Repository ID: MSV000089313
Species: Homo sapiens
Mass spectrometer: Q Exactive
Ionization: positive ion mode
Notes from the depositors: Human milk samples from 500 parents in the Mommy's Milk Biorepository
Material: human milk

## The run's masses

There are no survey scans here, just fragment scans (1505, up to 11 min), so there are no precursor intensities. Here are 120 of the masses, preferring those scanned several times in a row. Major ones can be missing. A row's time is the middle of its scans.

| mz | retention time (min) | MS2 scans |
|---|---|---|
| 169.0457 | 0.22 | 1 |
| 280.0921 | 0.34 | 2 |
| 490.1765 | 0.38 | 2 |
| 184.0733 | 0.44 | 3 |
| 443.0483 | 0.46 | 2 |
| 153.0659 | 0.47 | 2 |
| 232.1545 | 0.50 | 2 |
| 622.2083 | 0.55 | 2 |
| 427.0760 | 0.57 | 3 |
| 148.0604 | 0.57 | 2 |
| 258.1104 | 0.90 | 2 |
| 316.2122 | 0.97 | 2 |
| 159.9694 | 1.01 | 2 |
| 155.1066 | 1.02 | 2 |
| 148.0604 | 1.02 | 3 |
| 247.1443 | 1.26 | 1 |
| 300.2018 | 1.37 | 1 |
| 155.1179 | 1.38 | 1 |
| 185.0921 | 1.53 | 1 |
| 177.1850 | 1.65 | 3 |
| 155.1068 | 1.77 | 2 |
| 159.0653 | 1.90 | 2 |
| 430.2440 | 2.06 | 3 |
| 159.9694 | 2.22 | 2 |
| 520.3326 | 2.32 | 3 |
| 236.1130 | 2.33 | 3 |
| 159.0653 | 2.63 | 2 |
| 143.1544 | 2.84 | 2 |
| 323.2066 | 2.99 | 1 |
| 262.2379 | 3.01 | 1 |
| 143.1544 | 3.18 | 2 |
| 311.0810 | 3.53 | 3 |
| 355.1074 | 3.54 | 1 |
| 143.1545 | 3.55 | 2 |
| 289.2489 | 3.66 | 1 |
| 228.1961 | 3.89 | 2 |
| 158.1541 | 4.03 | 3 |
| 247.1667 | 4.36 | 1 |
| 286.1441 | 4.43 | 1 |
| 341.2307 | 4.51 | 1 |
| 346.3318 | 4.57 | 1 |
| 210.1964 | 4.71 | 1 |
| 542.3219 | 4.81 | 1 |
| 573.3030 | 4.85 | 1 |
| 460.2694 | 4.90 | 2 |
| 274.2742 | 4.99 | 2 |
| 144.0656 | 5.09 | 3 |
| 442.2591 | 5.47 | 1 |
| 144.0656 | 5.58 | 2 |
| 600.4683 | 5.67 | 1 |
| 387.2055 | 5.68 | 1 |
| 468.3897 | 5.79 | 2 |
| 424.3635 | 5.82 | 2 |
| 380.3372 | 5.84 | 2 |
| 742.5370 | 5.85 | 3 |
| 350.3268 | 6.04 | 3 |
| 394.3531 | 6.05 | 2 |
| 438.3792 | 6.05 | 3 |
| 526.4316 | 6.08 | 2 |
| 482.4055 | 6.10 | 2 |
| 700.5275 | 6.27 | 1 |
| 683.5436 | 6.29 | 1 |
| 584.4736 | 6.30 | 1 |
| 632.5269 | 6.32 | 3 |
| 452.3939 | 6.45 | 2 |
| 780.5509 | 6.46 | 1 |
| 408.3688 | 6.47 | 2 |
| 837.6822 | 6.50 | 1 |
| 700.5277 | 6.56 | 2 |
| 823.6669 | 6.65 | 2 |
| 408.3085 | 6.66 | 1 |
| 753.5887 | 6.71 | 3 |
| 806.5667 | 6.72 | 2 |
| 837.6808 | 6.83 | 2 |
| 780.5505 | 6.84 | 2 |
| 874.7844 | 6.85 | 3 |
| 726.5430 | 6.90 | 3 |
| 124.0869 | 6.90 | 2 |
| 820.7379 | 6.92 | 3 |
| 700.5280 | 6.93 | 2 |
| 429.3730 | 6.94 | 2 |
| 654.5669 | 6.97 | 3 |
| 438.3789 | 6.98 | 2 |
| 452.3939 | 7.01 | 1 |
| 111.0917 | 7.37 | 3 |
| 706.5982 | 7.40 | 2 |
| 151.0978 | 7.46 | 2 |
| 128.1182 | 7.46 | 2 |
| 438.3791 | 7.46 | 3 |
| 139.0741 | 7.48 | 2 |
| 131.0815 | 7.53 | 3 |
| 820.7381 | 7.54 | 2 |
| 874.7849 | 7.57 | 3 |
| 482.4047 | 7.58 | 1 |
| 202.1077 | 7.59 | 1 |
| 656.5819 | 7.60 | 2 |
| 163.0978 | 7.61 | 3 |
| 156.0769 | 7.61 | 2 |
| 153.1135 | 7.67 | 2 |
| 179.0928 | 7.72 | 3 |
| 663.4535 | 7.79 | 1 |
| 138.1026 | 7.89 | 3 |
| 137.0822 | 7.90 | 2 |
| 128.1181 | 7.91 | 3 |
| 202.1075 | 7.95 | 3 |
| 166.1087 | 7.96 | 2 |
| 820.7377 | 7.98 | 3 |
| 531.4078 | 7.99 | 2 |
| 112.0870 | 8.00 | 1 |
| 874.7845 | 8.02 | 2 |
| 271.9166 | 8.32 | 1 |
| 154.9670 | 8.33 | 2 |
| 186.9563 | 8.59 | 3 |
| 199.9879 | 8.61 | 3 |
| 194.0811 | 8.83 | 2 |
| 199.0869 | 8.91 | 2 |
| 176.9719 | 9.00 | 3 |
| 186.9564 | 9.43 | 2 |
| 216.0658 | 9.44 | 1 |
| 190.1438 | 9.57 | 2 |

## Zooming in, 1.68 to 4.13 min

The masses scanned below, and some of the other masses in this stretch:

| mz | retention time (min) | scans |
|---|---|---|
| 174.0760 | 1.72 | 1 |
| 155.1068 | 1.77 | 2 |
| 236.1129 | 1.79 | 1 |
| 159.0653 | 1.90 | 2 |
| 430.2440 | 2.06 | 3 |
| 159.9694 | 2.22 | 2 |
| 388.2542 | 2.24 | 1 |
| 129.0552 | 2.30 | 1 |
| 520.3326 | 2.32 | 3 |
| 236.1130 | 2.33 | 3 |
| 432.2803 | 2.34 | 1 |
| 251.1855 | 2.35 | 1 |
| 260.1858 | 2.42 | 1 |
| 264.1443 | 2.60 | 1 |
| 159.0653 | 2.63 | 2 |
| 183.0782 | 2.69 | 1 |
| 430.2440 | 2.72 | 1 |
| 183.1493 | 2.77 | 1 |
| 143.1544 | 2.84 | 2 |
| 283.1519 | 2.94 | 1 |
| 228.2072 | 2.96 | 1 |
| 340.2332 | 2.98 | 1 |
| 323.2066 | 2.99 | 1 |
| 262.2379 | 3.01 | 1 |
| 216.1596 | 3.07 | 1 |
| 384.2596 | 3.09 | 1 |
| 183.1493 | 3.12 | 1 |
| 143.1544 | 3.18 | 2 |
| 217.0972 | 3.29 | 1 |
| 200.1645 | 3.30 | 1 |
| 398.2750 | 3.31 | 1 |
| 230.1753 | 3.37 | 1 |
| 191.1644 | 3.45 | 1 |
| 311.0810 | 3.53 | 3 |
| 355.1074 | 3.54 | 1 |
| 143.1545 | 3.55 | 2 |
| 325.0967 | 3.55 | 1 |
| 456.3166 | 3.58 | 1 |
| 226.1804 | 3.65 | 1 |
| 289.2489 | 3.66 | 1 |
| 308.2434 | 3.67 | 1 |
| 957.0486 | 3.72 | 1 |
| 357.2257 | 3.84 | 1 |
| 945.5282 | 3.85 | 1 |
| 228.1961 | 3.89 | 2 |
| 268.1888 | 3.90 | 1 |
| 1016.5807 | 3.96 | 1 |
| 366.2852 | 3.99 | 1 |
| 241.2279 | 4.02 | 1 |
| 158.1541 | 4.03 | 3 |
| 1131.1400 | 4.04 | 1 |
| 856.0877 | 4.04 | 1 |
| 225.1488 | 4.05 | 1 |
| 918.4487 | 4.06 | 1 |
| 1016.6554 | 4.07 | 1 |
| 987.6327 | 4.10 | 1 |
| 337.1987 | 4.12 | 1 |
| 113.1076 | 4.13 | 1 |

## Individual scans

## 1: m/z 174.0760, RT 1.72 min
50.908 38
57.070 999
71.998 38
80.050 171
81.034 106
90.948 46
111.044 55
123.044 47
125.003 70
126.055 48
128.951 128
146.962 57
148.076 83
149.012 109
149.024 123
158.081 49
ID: Likely formula C7H11NO4 ([M+H]+, ion C7H12NO4+). Estimated probability 0.92.
Annotated peaks:
- 57.070 C4H9+
- 80.050 C5H6N+ loss of C2H6O4
- 81.034 C5H5O+ loss of C2H7NO3
- 111.044 C6H7O2+ loss of CH5NO2
- 126.055 C6H8NO2+ loss of CH4O2

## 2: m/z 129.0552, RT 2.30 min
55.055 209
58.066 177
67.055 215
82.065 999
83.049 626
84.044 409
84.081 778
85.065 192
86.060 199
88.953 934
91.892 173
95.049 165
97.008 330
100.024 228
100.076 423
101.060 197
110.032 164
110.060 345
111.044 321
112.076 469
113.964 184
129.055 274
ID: Mass differences fit H2O to 111.044, CO to 101.060, CH2O2 to 83.049, C2H2O3 to 55.055. Low-mass fragments fit 111.044 C6H7O2+, 101.060 C5H9O2+, 95.049 C6H7O+, 85.065 C5H9O+, 84.044 C4H6NO+, 83.049 C5H7O+, 67.055 C5H7+. No formula scored well. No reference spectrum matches.

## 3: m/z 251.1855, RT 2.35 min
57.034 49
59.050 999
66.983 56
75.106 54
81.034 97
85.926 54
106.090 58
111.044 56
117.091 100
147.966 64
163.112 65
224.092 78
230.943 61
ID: Likely formula C12H26O5 ([M+H]+, ion C12H27O5+). Estimated probability 0.93.
Annotated peaks:
- 57.034 C3H5O+
- 59.050 C3H7O+
- 81.034 C5H5O+
- 111.044 C6H7O2+
- 117.091 C6H13O2+
- 163.112 C11H15O+
Ranked candidates for C12H26O5 [M+H]+:
- 0.53 Tetrapropylene glycol, CC(O)COC(C)COC(C)COC(C)CO
- 0.06 CC(O)COC(C)COCC(C)OCC(C)O
- 0.05 1-[2-[2-(2-hydroxypropoxy)propoxy]propoxy]propan-2-ol, CC(O)COCC(C)OCC(C)OCC(C)O
- 0.05 CC(O)COCC(C)OC(C)COCC(C)O
- 0.05 3-[3-[3-(3-hydroxypropoxy)propoxy]propoxy]propan-1-ol, OCCCOCCCOCCCOCCCO
- 0.26 something else

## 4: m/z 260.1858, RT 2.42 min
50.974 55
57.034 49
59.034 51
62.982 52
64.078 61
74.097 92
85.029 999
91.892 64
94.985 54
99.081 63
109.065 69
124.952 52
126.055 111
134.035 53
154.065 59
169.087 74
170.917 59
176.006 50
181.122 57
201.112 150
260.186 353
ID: Composition C13H26NO4+; not identified further. Estimated probability 1.00.
Annotated peaks:
- 57.034 C3H5O+
- 74.097 C4H12N+
- 85.029 C4H5O2+
- 99.081 C6H11O+
- 109.065 C7H9O+
- 126.055 C6H8NO2+
- 181.122 C11H17O2+
- 201.112 C10H17O4+ loss of C3H9N
- 260.186 C13H26NO4+ (precursor)

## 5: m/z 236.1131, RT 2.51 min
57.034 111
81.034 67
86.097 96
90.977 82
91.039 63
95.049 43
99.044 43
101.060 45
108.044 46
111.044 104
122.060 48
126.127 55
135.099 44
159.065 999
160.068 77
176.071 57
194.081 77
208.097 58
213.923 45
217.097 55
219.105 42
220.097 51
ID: Composition C9H18NO6+; not identified further. Estimated probability 0.96.
Annotated peaks:
- 57.034 C3H5O+
- 81.034 C5H5O+
- 86.097 C5H12N+
- 91.039 C3H7O3+
- 95.049 C6H7O+
- 99.044 C5H7O2+
- 101.060 C5H9O2+
- 108.044 C6H6NO+
- 111.044 C6H7O2+
- 122.060 C7H8NO+
- 159.065 C7H11O4+ loss of C2H7NO2

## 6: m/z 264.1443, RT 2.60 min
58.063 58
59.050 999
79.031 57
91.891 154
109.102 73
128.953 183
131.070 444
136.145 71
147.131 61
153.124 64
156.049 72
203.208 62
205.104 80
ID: Tentative composition C11H22NO6+. Estimated probability 0.78.
Annotated peaks:
- 59.050 C3H7O+
- 109.102 C8H13+
- 131.070 C6H11O3+

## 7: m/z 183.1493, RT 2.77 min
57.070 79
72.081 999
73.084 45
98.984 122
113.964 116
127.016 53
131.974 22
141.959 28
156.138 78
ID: Likely formula C10H18N2O ([M+H]+, ion C10H19N2O+). Estimated probability 0.96.
Annotated peaks:
- 57.070 C4H9+
- 72.081 C4H10N+
- 156.138 C9H18NO+ loss of HCN

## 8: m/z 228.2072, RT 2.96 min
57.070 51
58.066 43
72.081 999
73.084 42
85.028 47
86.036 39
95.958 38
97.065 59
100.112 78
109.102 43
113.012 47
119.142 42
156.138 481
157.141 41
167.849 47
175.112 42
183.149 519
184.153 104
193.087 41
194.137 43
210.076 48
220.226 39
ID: Composition C12H26N3O+; not identified further. Estimated probability 0.92.
Annotated peaks:
- 57.070 C4H9+
- 58.066 C3H8N+
- 72.081 C4H10N+
- 97.065 C6H9O+
- 100.112 C6H14N+
- 109.102 C8H13+
- 156.138 C9H18NO+ loss of C3H8N2
- 183.149 C10H19N2O+ loss of C2H7N

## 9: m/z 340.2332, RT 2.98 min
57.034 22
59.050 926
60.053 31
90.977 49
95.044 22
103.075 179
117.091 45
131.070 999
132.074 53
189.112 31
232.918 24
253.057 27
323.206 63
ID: Likely formula C15H30O7 ([M+NH4]+, ion C15H34NO7+). Estimated probability 1.00. Class: Organooxygen compounds.
Annotated peaks:
- 59.050 C3H7O+
- 103.075 C5H11O2+
- 117.091 C6H13O2+
- 131.070 C6H11O3+
- 323.206 C15H31O7+ loss of NH3
Ranked candidates for C15H30O7 [M+NH4]+:
- 0.17 CC(O)COC(C)COC(C)COC(C)COC(C)C(=O)O (in silico)
- 0.83 something else

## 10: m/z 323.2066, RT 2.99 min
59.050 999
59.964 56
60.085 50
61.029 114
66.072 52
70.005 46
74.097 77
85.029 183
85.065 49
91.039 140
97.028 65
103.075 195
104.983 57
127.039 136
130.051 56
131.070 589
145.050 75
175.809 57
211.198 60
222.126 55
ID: Appears at about the same time as scan 9, and the two masses fit one molecule, C15H30O7, as [M+NH4]+ there and [M+H]+ here. So this ion is probably C15H31O7+.
Annotated peaks:
- 59.050 C3H7O+
- 61.029 C2H5O2+
- 85.029 C4H5O2+
- 85.065 C5H9O+
- 91.039 C3H7O3+
- 97.028 C5H5O2+
- 103.075 C5H11O2+
- 104.983 C2HO5+
- 127.039 C6H7O3+
- 131.070 C6H11O3+
- 145.050 C6H9O4+
Ranked candidates for C15H30O7 [M+H]+:
- 0.16 CC(O)COC(C)COC(C)COC(C)COC(C)C(=O)O (in silico)
- 0.03 CC(O)COC(C)COC(C)COC(C)COCCC(=O)O
- 0.81 something else

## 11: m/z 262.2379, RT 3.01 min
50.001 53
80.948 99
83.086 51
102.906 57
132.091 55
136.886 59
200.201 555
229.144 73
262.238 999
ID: Likely 2-[2-(2-hydroxyethoxy)ethyl-octylamino]ethanol, CCCCCCCCN(CCO)CCOCCO (C14H31NO3, [M+H]+). A better scan would help confirm this. Estimated probability 0.70.
Annotated peaks:
- 83.086 C6H11+
- 200.201 C12H26NO+ (*CCN(CCO)CCCCCCCC)
- 262.238 C14H32NO3+ (precursor)
Ranked candidates for C14H31NO3 [M+H]+:
- 0.70 2-[2-(2-hydroxyethoxy)ethyl-octylamino]ethanol, CCCCCCCCN(CCO)CCOCCO
- 0.30 something else

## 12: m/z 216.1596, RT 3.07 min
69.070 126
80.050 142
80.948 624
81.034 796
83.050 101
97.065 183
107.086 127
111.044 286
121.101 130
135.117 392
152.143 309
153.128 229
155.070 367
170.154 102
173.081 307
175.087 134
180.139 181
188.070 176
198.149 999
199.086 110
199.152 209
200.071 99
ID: Likely formula C11H21NO3 ([M+H]+, ion C11H22NO3+). Estimated probability 0.90.
Annotated peaks:
- 69.070 C5H9+
- 80.050 C5H6N+
- 81.034 C5H5O+
- 83.050 C5H7O+
- 97.065 C6H9O+
- 107.086 C8H11+
- 111.044 C6H7O2+
- 121.101 C9H13+
- 135.117 C10H15+
- 152.143 C10H18N+ loss of CH2O2 + H2O
- 153.128 C10H17O+ loss of CH5NO2
- 170.154 C10H20NO+ loss of CH2O2
- 180.139 C11H18NO+ loss of 2 H2O
- 198.149 C11H20NO2+ loss of H2O

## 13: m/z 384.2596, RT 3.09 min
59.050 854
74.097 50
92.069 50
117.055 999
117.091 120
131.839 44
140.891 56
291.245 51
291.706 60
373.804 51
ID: Likely formula C17H34O8 ([M+NH4]+, ion C17H38NO8+). Estimated probability 0.95.
Annotated peaks:
- 59.050 C3H7O+
- 117.055 C5H9O3+
- 117.091 C6H13O2+

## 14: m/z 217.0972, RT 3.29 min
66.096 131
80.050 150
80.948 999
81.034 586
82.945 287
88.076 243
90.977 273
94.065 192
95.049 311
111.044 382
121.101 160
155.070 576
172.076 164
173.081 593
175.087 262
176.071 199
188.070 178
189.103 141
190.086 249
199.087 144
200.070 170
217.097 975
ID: Mass differences fit NH3 to 200.070, HCN to 190.086, C2H2O to 175.087, CH3NO to 172.076. Low-mass fragments fit 121.101 C9H13+, 111.044 C6H7O2+, 95.049 C6H7O+, 94.065 C6H8N+, 81.034 C5H5O+, 80.050 C5H6N+. No formula scored well. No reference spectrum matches.

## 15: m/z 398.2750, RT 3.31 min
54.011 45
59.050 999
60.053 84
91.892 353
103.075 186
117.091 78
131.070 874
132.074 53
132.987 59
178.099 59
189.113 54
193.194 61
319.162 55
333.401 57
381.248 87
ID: Likely formula C18H36O8 ([M+NH4]+, ion C18H40NO8+). Estimated probability 0.96.
Annotated peaks:
- 59.050 C3H7O+
- 103.075 C5H11O2+
- 117.091 C6H13O2+
- 131.070 C6H11O3+
- 189.113 C9H17O4+
- 381.248 C18H37O8+ loss of NH3
Ranked candidates for C18H36O8 [M+NH4]+:
- 0.20 CC(O)COC(C)COC(C)COC(C)COC(C)COC(C)C(=O)O (in silico)
- 0.03 CC(O)COC(C)COC(C)COC(C)C(=O)OC(C)COC(C)CO
- 0.77 something else

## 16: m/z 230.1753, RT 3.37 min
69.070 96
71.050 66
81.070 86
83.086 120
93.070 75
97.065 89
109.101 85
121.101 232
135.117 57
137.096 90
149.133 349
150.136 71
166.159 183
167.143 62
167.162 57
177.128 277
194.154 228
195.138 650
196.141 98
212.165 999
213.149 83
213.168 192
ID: Composition C12H24NO3+; not identified further. Estimated probability 1.00.
Annotated peaks:
- 69.070 C5H9+
- 71.050 C4H7O+
- 81.070 C6H9+
- 83.086 C6H11+
- 93.070 C7H9+
- 97.065 C6H9O+
- 109.101 C8H13+
- 121.101 C9H13+
- 135.117 C10H15+
- 137.096 C9H13O+
- 149.133 C11H17+
- 166.159 C11H20N+ loss of CH2O2 + H2O
- 167.143 C11H19O+ loss of CH5NO2
- 177.128 C12H17O+ loss of 2 H2O + NH3
- 194.154 C12H20NO+ loss of 2 H2O
- 195.138 C12H19O2+ loss of H2O + NH3
- 212.165 C12H22NO2+ loss of H2O
- 213.149 C12H21O3+ loss of NH3

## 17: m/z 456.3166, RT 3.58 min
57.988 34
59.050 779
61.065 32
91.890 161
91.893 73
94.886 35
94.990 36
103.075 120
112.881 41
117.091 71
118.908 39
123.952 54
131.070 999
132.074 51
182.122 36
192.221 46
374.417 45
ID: Candidate ion formulas, none certain: C21H46NO9+, score 0.55. Top candidate: [M+NH4]+ of C21H42O9. If C21H46NO9+: peaks explained: 131.070 C6H11O3+, 117.091 C6H13O2+, 103.075 C5H11O2+, 59.050 C3H7O+. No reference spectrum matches.

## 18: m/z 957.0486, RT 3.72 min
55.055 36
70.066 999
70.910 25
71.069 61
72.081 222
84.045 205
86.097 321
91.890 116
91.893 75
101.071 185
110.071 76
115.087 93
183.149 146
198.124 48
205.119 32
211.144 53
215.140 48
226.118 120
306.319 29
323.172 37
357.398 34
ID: Low-mass fragments fit 115.087 C5H11N2O+, 110.071 C5H8N3+, 101.071 C4H9N2O+, 86.097 C5H12N+, 84.045 C4H6NO+, 72.081 C4H10N+, 70.066 C4H8N+. No formula scored well. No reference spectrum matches.

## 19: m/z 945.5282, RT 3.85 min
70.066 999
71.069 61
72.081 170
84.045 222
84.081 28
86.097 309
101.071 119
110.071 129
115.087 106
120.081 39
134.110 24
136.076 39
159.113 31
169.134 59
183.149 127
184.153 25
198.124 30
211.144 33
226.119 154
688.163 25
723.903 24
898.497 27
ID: Low-mass fragments fit 169.134 C9H17N2O+, 115.087 C5H11N2O+, 110.071 C5H8N3+, 101.071 C4H9N2O+, 86.097 C5H12N+, 84.045 C4H6NO+, 72.081 C4H10N+, 70.066 C4H8N+. No formula scored well. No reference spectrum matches.

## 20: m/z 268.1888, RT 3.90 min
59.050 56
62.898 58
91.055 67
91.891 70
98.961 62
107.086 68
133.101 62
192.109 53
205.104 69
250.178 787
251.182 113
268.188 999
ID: Mass differences fit H2O to 250.178. Low-mass fragments fit 107.086 C8H11+, 59.050 C3H7O+. No formula scored well. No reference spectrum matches.

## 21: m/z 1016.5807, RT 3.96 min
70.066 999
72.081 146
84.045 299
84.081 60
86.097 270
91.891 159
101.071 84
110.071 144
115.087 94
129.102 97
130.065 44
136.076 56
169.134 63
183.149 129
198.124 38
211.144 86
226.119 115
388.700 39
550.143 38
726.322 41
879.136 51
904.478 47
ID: Low-mass fragments fit 136.076 C8H10NO+, 129.102 C6H13N2O+, 115.087 C5H11N2O+, 110.071 C5H8N3+, 101.071 C4H9N2O+, 86.097 C5H12N+, 84.081 C5H10N+, 84.045 C4H6NO+, 72.081 C4H10N+, 70.066 C4H8N+. No formula scored well. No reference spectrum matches.

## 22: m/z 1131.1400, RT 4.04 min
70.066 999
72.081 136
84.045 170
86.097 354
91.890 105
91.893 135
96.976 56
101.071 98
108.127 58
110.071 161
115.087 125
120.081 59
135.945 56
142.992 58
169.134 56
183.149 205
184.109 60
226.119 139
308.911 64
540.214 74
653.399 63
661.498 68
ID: Low-mass fragments fit 120.081 C8H10N+, 115.087 C5H11N2O+, 110.071 C5H8N3+, 101.071 C4H9N2O+, 86.097 C5H12N+, 84.045 C4H6NO+, 72.081 C4H10N+, 70.066 C4H8N+. No formula scored well. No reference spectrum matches.

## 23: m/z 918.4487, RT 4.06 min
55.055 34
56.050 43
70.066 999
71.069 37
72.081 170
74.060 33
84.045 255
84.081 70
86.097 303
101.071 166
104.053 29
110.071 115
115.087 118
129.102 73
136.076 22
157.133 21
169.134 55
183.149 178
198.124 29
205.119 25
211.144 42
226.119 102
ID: Low-mass fragments fit 169.134 C9H17N2O+, 129.102 C6H13N2O+, 115.087 C5H11N2O+, 110.071 C5H8N3+, 101.071 C4H9N2O+, 86.097 C5H12N+, 84.081 C5H10N+, 84.045 C4H6NO+, 72.081 C4H10N+, 70.066 C4H8N+. No formula scored well. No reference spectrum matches.

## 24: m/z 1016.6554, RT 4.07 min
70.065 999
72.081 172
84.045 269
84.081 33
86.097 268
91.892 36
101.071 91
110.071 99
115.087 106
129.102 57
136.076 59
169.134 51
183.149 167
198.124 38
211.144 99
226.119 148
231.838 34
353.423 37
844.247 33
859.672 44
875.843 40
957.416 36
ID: Low-mass fragments fit 169.134 C9H17N2O+, 136.076 C8H10NO+, 129.102 C6H13N2O+, 115.087 C5H11N2O+, 110.071 C5H8N3+, 101.071 C4H9N2O+, 86.097 C5H12N+, 84.045 C4H6NO+, 72.081 C4H10N+, 70.065 C4H8N+. No formula scored well. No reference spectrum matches.

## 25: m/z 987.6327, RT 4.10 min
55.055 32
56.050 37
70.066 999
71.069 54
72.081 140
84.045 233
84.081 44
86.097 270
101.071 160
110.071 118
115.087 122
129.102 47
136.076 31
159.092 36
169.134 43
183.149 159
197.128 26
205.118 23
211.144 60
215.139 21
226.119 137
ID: Low-mass fragments fit 115.087 C5H11N2O+, 110.071 C5H8N3+, 101.071 C4H9N2O+, 86.097 C5H12N+, 84.045 C4H6NO+, 72.081 C4H10N+, 70.066 C4H8N+. No formula scored well. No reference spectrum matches.

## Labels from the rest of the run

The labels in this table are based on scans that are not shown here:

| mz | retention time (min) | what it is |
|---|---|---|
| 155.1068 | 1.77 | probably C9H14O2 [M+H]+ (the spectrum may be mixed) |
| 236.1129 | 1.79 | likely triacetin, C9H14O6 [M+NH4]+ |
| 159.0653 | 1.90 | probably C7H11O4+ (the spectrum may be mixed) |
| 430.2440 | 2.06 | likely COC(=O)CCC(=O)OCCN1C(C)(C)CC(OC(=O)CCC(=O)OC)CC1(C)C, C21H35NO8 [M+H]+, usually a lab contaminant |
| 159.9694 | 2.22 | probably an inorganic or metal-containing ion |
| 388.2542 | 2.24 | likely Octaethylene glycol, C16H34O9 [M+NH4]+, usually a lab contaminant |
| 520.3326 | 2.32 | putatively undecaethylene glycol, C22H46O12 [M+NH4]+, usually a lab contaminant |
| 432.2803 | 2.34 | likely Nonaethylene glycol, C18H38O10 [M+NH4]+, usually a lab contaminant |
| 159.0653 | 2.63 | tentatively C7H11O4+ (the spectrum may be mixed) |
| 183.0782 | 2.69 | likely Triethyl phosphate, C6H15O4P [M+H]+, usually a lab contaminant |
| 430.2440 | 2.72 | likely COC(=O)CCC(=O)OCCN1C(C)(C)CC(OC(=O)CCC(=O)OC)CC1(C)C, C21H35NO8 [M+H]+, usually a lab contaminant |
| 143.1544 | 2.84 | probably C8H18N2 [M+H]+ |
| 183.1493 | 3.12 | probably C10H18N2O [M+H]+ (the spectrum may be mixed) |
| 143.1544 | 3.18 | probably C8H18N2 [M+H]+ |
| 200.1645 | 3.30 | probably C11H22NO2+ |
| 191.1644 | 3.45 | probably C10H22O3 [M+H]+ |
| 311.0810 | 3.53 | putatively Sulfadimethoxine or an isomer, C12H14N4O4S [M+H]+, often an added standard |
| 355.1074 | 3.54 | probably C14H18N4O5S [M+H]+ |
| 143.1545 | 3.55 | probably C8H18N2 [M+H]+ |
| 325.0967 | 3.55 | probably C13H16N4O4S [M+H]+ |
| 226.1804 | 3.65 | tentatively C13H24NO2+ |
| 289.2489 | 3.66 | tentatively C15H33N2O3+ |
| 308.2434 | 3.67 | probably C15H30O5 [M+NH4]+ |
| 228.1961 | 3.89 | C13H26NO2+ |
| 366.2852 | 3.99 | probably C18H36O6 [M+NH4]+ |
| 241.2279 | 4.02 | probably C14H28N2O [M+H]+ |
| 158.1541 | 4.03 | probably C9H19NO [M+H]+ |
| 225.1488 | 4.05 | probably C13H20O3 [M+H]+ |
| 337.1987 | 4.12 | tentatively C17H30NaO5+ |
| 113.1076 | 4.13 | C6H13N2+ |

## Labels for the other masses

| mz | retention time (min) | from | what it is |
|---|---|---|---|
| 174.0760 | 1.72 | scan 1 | probably C7H11NO4 [M+H]+ |
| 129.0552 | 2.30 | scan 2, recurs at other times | unknown (perhaps background, or a peak's tail) |
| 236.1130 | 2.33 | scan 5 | C9H18NO6+ |
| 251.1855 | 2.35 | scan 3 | probably C12H26O5 [M+H]+ |
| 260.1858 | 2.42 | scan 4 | C13H26NO4+ |
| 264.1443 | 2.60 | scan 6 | tentatively C11H22NO6+ |
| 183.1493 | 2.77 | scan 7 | probably C10H18N2O [M+H]+ |
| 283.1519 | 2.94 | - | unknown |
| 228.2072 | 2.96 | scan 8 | C12H26N3O+ |
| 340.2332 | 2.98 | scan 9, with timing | probably [M+NH4]+ of the molecule that gives 323.2066 (C15H30O7) |
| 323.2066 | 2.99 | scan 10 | probably C15H30O7 [M+H]+ |
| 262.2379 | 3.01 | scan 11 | likely 2-[2-(2-hydroxyethoxy)ethyl-octylamino]ethanol, C14H31NO3 [M+H]+, usually a lab contaminant |
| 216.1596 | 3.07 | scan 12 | probably C11H21NO3 [M+H]+ |
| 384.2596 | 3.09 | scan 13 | probably C17H34O8 [M+NH4]+ |
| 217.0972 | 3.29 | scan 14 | unknown |
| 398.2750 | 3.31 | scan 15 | probably C18H36O8 [M+NH4]+ |
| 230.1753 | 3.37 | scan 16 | C12H24NO3+ |
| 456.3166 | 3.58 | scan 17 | unknown |
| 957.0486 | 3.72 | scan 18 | unknown |
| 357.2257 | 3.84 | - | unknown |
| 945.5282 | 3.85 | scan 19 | unknown |
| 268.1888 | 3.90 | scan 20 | unknown |
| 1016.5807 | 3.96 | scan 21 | unknown |
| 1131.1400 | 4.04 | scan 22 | unknown |
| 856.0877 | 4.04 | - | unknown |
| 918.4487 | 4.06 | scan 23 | unknown |
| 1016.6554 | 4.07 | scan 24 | unknown |
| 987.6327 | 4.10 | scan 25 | unknown |

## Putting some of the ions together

- At 2.99 min, 2 masses probably come from one molecule, C15H30O7: 323.2066 [M+H]+ and 340.2332 [M+NH4]+.